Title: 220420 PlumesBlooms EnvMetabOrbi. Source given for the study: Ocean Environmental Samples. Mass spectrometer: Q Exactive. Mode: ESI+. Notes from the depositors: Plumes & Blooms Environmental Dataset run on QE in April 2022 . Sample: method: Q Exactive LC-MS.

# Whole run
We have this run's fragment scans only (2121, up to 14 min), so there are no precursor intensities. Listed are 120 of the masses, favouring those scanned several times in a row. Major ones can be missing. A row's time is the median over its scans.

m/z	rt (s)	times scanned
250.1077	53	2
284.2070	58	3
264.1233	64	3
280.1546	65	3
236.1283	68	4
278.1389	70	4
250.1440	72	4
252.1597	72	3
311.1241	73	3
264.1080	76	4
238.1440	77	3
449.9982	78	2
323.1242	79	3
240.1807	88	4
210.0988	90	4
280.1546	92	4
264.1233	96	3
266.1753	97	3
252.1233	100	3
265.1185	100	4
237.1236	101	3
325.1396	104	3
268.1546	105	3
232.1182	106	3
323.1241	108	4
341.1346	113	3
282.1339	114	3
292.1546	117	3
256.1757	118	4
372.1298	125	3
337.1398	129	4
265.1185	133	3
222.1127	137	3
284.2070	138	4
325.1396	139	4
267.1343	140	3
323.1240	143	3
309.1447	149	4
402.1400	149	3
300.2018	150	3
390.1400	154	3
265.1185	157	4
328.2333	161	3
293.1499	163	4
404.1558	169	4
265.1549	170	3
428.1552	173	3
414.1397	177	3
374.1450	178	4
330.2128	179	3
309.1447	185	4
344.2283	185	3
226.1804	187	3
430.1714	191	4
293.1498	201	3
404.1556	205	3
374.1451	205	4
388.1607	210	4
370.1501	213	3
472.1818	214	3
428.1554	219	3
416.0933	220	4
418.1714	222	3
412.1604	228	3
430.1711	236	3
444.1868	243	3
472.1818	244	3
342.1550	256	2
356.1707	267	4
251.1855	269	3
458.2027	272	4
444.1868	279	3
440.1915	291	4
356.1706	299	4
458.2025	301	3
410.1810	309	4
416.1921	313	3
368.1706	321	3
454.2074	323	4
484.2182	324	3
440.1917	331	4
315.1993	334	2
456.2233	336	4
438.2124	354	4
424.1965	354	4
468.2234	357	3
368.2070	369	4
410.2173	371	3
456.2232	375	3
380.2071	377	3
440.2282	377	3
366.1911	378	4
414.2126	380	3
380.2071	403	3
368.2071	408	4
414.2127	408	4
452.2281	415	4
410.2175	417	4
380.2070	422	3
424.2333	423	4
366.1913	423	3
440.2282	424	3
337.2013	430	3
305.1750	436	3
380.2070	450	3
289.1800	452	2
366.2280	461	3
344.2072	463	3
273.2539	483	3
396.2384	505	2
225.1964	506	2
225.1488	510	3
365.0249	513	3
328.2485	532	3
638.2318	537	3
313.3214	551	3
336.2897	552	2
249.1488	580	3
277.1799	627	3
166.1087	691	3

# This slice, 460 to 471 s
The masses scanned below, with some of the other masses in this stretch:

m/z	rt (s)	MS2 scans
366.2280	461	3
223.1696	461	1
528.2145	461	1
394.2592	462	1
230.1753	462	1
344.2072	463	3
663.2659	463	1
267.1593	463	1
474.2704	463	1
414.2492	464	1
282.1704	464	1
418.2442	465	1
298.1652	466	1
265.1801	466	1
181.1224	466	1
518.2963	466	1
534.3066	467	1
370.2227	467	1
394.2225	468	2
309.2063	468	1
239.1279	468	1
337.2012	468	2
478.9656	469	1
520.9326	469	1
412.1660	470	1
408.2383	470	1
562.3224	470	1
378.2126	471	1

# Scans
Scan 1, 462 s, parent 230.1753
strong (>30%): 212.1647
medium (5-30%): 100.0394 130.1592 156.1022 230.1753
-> Likely formula C12H23NO3 ([M+H]+, ion C12H24NO3+). (p = 0.99). Likely class: Fatty Acyls.
Possible structures for C12H23NO3 [M+H]+ (probability): 4-(dibutylamino)-4-oxobutanoic acid, CCCCN(CCCC)C(=O)CCC(=O)O (0.32); 4-(octylamino)-4-oxobutanoic acid, CCCCCCCCNC(=O)CCC(=O)O (0.04); 4-[bis(2-methylpropyl)amino]-4-oxobutanoic acid, CC(C)CN(CC(C)C)C(=O)CCC(=O)O (0.04); something else (0.60)
Peak formulas, by exact mass: 230.1753 C12H24NO3+ precursor; 212.1647 C12H22NO2+ (loss of H2O); 156.1022 C8H14NO2+ (loss of C4H10O); 130.1592 C8H20N+; 100.0394 C4H6NO2+

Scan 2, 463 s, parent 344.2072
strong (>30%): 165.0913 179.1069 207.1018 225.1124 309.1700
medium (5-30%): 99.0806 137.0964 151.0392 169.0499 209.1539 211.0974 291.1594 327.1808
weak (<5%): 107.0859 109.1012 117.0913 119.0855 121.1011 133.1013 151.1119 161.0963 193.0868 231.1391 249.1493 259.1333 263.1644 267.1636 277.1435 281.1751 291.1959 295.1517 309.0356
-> Likely formula C17H26O6 ([M+NH4]+, ion C17H30NO6+). (p = 0.99).
Peak formulas, by exact mass: 327.1808 C17H27O6+ (loss of NH3); 309.1700 C17H25O5+ (loss of H2O + NH3); 291.1594 C17H23O4+ (loss of 2 H2O + NH3); 277.1435 C16H21O4+; 249.1493 C15H21O3+; 225.1124 C12H17O4+; 211.0974 C11H15O4+; 209.1539 C13H21O2+; 179.1069 C11H15O2+; 169.0499 C8H9O4+; 165.0913 C10H13O2+; 151.0392 C8H7O3+; 137.0964 C9H13O+; 109.1012 C8H13+; 99.0806 C6H11O+

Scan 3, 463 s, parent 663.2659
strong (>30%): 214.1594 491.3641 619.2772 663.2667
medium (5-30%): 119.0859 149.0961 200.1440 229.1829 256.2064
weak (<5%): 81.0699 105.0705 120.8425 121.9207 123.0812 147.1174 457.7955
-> Precursor loses CO2 to 619.2772. Fragments with one fitting formula: 149.0961 C10H13O+, 119.0859 C9H11+.

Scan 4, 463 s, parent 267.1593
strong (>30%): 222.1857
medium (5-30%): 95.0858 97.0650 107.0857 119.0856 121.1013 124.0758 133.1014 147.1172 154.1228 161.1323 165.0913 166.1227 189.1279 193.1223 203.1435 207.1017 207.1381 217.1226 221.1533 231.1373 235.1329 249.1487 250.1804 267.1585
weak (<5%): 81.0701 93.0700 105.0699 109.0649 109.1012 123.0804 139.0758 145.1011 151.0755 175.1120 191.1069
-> Composition C15H23O4+; not identified further. Some main peaks are unassigned, so the spectrum may be mixed.

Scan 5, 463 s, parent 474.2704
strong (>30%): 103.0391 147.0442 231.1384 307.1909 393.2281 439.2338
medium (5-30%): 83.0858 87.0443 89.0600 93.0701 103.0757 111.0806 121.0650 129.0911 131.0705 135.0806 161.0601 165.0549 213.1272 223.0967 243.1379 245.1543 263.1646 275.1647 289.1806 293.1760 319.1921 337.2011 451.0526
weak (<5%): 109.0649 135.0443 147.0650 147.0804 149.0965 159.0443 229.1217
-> Likely formula C23H36O9 ([M+NH4]+, ion C23H40NO9+). (p = 0.89).
Peak formulas, by exact mass: 439.2338 C23H35O8+ (loss of H2O + NH3); 393.2281 C22H33O6+; 337.2011 C19H29O5+; 307.1909 C18H27O4+; 293.1760 C17H25O4+; 263.1646 C16H23O3+; 245.1543 C16H21O2+; 243.1379 C16H19O2+; 231.1384 C15H19O2+; 229.1217 C15H17O2+; 223.0967 C12H15O4+; 213.1272 C15H17O+; 165.0549 C9H9O3+; 161.0601 C10H9O2+; 159.0443 C10H7O2+; 149.0965 C10H13O+; 147.0804 C10H11O+; 147.0650 C6H11O4+; 147.0442 C9H7O2+; 135.0806 C9H11O+; 135.0443 C8H7O2+; 131.0705 C6H11O3+; 129.0911 C7H13O2+; 121.0650 C8H9O+; 111.0806 C7H11O+; 109.0649 C7H9O+; 103.0757 C5H11O2+; 103.0391 C4H7O3+; 93.0701 C7H9+; 89.0600 C4H9O2+; 87.0443 C4H7O2+; 83.0858 C6H11+

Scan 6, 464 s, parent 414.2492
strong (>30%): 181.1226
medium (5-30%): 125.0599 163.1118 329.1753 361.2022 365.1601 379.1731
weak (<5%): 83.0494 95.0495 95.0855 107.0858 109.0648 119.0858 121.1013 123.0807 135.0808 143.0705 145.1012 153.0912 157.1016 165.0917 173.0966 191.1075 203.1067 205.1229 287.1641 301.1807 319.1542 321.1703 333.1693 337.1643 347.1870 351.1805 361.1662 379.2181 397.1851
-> Likely formula C21H32O7 ([M+NH4]+, ion C21H36NO7+). (p = 0.72).
Peak formulas, by exact mass: 361.2022 C21H29O5+ (loss of 2 H2O + NH3); 333.1693 C19H25O5+; 329.1753 C20H25O4+; 181.1226 C11H17O2+; 163.1118 C11H15O+; 125.0599 C7H9O2+; 123.0807 C8H11O+

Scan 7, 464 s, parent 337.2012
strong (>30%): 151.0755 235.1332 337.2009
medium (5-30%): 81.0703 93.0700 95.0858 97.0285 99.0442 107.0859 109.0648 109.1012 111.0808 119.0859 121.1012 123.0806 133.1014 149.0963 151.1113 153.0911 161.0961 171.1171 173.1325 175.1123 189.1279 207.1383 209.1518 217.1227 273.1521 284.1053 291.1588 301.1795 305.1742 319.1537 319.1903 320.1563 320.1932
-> Composition C19H29O5+; not identified further. (p = 1.00).
Peak formulas, by exact mass: 337.2009 C19H29O5+ precursor; 319.1903 C19H27O4+ (loss of H2O); 305.1742 C18H25O4+ (loss of CH4O); 301.1795 C19H25O3+ (loss of 2 H2O); 291.1588 C17H23O4+ (loss of C2H6O); 235.1332 C14H19O3+; 217.1227 C14H17O2+; 207.1383 C13H19O2+; 189.1279 C13H17O+; 175.1123 C12H15O+; 173.1325 C13H17+; 171.1171 C13H15+; 161.0961 C11H13O+; 153.0911 C9H13O2+; 151.1113 C10H15O+; 151.0755 C9H11O2+; 149.0963 C10H13O+; 133.1014 C10H13+; 123.0806 C8H11O+; 121.1012 C9H13+; 119.0859 C9H11+; 111.0808 C7H11O+; 109.1012 C8H13+; 109.0648 C7H9O+; 107.0859 C8H11+; 99.0442 C5H7O2+; 97.0285 C5H5O2+; 95.0858 C7H11+; 93.0700 C7H9+; 81.0703 C6H9+

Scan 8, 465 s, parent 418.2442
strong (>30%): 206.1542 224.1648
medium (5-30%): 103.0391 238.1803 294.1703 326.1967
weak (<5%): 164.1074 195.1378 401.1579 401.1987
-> Ion formula probably C20H36NO8+. (p = 0.74).
Peak formulas, by exact mass: 326.1967 C17H28NO5+ (loss of C3H8O3); 238.1803 C14H24NO2+; 224.1648 C13H22NO2+; 206.1542 C13H20NO+; 195.1378 C12H19O2+; 164.1074 C10H14NO+; 103.0391 C4H7O3+

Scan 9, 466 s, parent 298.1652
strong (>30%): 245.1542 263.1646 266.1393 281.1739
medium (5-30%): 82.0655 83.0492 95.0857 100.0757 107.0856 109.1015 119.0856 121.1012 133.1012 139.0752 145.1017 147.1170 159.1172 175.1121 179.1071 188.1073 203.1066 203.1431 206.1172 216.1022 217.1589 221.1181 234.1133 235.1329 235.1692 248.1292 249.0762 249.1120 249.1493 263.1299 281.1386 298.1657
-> Ion formula probably C15H24NO5+. (p = 0.78).
Peak formulas, by exact mass: 298.1657 C15H24NO5+ precursor; 281.1386 C15H21O5+ (loss of NH3); 266.1393 C14H20NO4+ (loss of CH4O); 249.1120 C14H17O4+; 248.1292 C14H18NO3+; 235.1329 C14H19O3+ (loss of CH5NO2); 234.1133 C13H16NO3+; 221.1181 C13H17O3+ (loss of C2H7NO2); 216.1022 C13H14NO2+; 206.1172 C12H16NO2+ (loss of C3H8O3); 203.1431 C14H19O+ (loss of CH5NO4); 203.1066 C13H15O2+; 188.1073 C12H14NO+; 179.1071 C11H15O2+; 175.1121 C12H15O+; 159.1172 C12H15+; 147.1170 C11H15+; 145.1017 C11H13+; 139.0752 C8H11O2+; 133.1012 C10H13+; 121.1012 C9H13+; 119.0856 C9H11+; 109.1015 C8H13+; 107.0856 C8H11+; 95.0857 C7H11+; 83.0492 C5H7O+

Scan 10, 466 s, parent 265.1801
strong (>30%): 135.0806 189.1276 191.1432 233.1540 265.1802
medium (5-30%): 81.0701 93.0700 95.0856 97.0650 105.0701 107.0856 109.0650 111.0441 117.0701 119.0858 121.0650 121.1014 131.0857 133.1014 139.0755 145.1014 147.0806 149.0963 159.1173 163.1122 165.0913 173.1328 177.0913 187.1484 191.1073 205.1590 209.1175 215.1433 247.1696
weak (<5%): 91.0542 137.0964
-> Composition C16H25O3+; not identified further. (p = 1.00).
Peak formulas, by exact mass: 265.1802 C16H25O3+ precursor; 247.1696 C16H23O2+ (loss of H2O); 233.1540 C15H21O2+ (loss of CH4O); 215.1433 C15H19O+; 209.1175 C12H17O3+ (loss of C4H8); 205.1590 C14H21O+ (loss of C2H4O2); 191.1432 C13H19O+ (loss of C3H6O2); 191.1073 C12H15O2+ (loss of C4H10O); 189.1276 C13H17O+ (loss of C3H8O2); 187.1484 C14H19+ (loss of C2H6O3); 177.0913 C11H13O2+ (loss of C5H12O); 173.1328 C13H17+ (loss of C3H8O3); 165.0913 C10H13O2+; 163.1122 C11H15O+; 159.1173 C12H15+; 149.0963 C10H13O+; 147.0806 C10H11O+; 145.1014 C11H13+; 139.0755 C8H11O2+; 137.0964 C9H13O+; 135.0806 C9H11O+; 133.1014 C10H13+; 131.0857 C10H11+; 121.1014 C9H13+; 121.0650 C8H9O+; 119.0858 C9H11+; 117.0701 C9H9+; 111.0441 C6H7O2+; 109.0650 C7H9O+; 107.0856 C8H11+; 105.0701 C8H9+; 97.0650 C6H9O+; 95.0856 C7H11+; 93.0700 C7H9+; 91.0542 C7H7+; 81.0701 C6H9+

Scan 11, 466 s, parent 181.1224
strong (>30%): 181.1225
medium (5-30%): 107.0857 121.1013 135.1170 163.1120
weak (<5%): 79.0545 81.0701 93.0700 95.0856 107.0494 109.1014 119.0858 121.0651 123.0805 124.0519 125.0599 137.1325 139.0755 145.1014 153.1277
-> Putatively Dihydroactinidiolide (C11H16O2, [M+H]+): CC1(C)CCCC2(C)OC(=O)C=C12.
Peak formulas, by exact mass: 181.1225 C11H17O2+ precursor; 163.1120 C11H15O+ (loss of H2O); 153.1277 C10H17O+ (loss of CO); 145.1014 C11H13+ (loss of 2 H2O); 139.0755 C8H11O2+ (loss of C3H6); 137.1325 C10H17+ (loss of CO2); 135.1170 C10H15+ (loss of CH2O2); 125.0599 C7H9O2+ (loss of C4H8); 123.0805 C8H11O+ (loss of C3H6O); 121.1013 C9H13+ (loss of C2H4O2); 119.0858 C9H11+ (loss of C2H6O2); 109.1014 C8H13+ (loss of C3H4O2); 107.0857 C8H11+ (loss of C3H6O2); 95.0856 C7H11+ (loss of C4H6O2); 93.0700 C7H9+ (loss of C4H8O2); 81.0701 C6H9+

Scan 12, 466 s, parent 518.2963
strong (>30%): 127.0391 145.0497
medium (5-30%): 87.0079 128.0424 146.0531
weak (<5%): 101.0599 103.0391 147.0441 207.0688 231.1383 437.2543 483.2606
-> Likely formula C25H40O10 ([M+NH4]+, ion C25H44NO10+). A better scan would help confirm this. (p = 0.83).
Peak formulas, by exact mass: 145.0497 C6H9O4+; 127.0391 C6H7O3+; 103.0391 C4H7O3+; 87.0079 C3H3O3+

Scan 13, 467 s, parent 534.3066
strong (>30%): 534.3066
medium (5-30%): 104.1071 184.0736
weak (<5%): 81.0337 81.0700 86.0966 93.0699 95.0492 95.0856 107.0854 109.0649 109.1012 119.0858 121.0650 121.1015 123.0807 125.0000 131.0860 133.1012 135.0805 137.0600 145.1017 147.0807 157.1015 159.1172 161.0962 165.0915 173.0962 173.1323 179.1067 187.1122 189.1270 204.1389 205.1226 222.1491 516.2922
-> Best formula C29H43NO8 as [M+H]+; not identified further.
Peak formulas, by exact mass: 534.3066 C29H44NO8+ precursor; 222.1491 C13H20NO2+; 205.1226 C13H17O2+; 204.1389 C13H18NO+; 187.1122 C13H15O+; 179.1067 C11H15O2+; 173.1323 C13H17+; 165.0915 C10H13O2+; 161.0962 C11H13O+; 159.1172 C12H15+; 157.1015 C12H13+; 137.0600 C8H9O2+; 135.0805 C9H11O+; 133.1012 C10H13+; 131.0860 C10H11+; 123.0807 C8H11O+; 121.1015 C9H13+; 119.0858 C9H11+; 109.0649 C7H9O+; 107.0854 C8H11+; 104.1071 C5H14NO+; 95.0856 C7H11+; 95.0492 C6H7O+; 93.0699 C7H9+; 86.0966 C5H12N+; 81.0700 C6H9+; 81.0337 C5H5O+

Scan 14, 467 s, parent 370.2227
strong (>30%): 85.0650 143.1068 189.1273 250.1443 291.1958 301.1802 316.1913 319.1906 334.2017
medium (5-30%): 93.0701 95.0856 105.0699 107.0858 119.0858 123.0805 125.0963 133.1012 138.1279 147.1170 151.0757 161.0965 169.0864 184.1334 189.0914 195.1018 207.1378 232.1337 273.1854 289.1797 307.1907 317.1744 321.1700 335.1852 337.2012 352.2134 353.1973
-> Composition C19H32NO6+; not identified further. (p = 0.99).
Peak formulas, by exact mass: 353.1973 C19H29O6+ (loss of NH3); 352.2134 C19H30NO5+ (loss of H2O); 335.1852 C19H27O5+ (loss of H2O + NH3); 334.2017 C19H28NO4+ (loss of 2 H2O); 321.1700 C18H25O5+; 317.1744 C19H25O4+ (loss of 2 H2O + NH3); 316.1913 C19H26NO3+ (loss of 3 H2O); 307.1907 C18H27O4+ (loss of CH5NO2); 291.1958 C18H27O3+ (loss of CH5NO3); 289.1797 C18H25O3+; 273.1854 C18H25O2+; 250.1443 C14H20NO3+; 207.1378 C13H19O2+; 195.1018 C11H15O3+; 189.1273 C13H17O+; 189.0914 C12H13O2+; 184.1334 C10H18NO2+; 169.0864 C9H13O3+; 161.0965 C11H13O+; 151.0757 C9H11O2+; 147.1170 C11H15+; 143.1068 C8H15O2+; 138.1279 C9H16N+; 133.1012 C10H13+; 125.0963 C8H13O+; 123.0805 C8H11O+; 119.0858 C9H11+; 107.0858 C8H11+; 105.0699 C8H9+; 95.0856 C7H11+; 93.0701 C7H9+; 85.0650 C5H9O+

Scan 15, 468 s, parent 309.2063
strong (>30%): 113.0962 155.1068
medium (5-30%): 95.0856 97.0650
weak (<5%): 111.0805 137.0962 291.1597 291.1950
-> Composition C18H29O4+; not identified further. (p = 0.99).
Peak formulas, by exact mass: 155.1068 C9H15O2+; 113.0962 C7H13O+; 97.0650 C6H9O+; 95.0856 C7H11+

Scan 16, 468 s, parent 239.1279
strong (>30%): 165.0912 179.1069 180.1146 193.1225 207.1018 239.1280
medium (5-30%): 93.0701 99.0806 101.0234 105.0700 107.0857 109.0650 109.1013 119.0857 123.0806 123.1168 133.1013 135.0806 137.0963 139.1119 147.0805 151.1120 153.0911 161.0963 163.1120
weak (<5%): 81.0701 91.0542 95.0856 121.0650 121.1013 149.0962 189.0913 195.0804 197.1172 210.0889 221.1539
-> Composition C13H19O4+; not identified further. (p = 1.00).
Peak formulas, by exact mass: 239.1280 C13H19O4+ precursor; 207.1018 C12H15O3+ (loss of CH4O); 197.1172 C11H17O3+ (loss of C2H2O); 193.1225 C12H17O2+ (loss of CH2O2); 189.0913 C12H13O2+; 180.1146 C11H16O2+•; 179.1069 C11H15O2+ (loss of C2H4O2); 165.0912 C10H13O2+ (loss of C3H6O2); 163.1120 C11H15O+ (loss of C2H4O3); 161.0963 C11H13O+ (loss of C2H6O3); 153.0911 C9H13O2+ (loss of C4H6O2); 151.1120 C10H15O+ (loss of C3H4O3); 149.0962 C10H13O+ (loss of C3H6O3); 147.0805 C10H11O+ (loss of C3H8O3); 139.1119 C9H15O+; 137.0963 C9H13O+; 135.0806 C9H11O+; 133.1013 C10H13+; 123.1168 C9H15+; 123.0806 C8H11O+; 121.0650 C8H9O+; 119.0857 C9H11+; 109.1013 C8H13+; 109.0650 C7H9O+; 107.0857 C8H11+; 105.0700 C8H9+; 101.0234 C4H5O3+; 99.0806 C6H11O+; 93.0701 C7H9+; 81.0701 C6H9+

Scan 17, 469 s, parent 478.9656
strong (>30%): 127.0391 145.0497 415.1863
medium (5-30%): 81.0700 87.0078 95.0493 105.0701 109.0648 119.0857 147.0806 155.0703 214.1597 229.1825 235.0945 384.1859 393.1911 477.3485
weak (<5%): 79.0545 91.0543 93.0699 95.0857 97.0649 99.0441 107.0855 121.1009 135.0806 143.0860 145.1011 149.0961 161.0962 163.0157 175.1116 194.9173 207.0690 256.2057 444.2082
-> Fragments with one fitting formula: 155.0703 C8H11O3+, 145.0497 C6H9O4+, 127.0391 C6H7O3+, 119.0857 C9H11+, 109.0648 C7H9O+, 105.0701 C8H9+, 95.0493 C6H7O+, 87.0078 C3H3O3+, 81.0700 C6H9+.

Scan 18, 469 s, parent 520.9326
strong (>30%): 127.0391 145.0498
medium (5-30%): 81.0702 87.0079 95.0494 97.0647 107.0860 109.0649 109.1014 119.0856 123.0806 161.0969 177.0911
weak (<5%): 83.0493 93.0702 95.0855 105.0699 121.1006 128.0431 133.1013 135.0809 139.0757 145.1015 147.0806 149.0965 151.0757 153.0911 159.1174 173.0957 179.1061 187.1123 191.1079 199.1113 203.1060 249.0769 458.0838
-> Fragments with one fitting formula: 145.0498 C6H9O4+, 127.0391 C6H7O3+, 123.0806 C8H11O+, 119.0856 C9H11+, 109.1014 C8H13+, 109.0649 C7H9O+, 107.0860 C8H11+, 97.0647 C6H9O+, 95.0494 C6H7O+, 87.0079 C3H3O3+, 81.0702 C6H9+.

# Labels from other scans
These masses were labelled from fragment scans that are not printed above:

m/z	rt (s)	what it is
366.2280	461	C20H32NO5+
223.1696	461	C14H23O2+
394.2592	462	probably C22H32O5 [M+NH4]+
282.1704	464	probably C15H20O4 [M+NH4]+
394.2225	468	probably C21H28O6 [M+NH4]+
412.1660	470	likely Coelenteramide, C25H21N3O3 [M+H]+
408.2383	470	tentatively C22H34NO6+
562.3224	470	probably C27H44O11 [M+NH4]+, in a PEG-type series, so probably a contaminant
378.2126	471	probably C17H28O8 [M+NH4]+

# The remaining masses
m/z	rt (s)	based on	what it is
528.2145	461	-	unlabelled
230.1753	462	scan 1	probably C12H23NO3 [M+H]+
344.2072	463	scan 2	probably C17H26O6 [M+NH4]+
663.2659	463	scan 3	unlabelled
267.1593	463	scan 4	probably C15H23O4+ (the spectrum may be mixed)
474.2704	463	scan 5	probably C23H36O9 [M+NH4]+, in a PEG-type series, so probably a contaminant
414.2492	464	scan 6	probably C21H32O7 [M+NH4]+
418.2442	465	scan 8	tentatively C20H36NO8+
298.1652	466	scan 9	tentatively C15H24NO5+
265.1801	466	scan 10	C16H25O3+
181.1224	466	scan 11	putatively Dihydroactinidiolide, C11H16O2 [M+H]+
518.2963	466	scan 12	probably C25H40O10 [M+NH4]+, in a PEG-type series, so probably a contaminant
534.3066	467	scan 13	probably C29H43NO8 [M+H]+
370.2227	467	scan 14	C19H32NO6+
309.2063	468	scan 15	C18H29O4+
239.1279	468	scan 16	C13H19O4+
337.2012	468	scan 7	C19H29O5+
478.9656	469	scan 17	unlabelled
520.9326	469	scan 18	unlabelled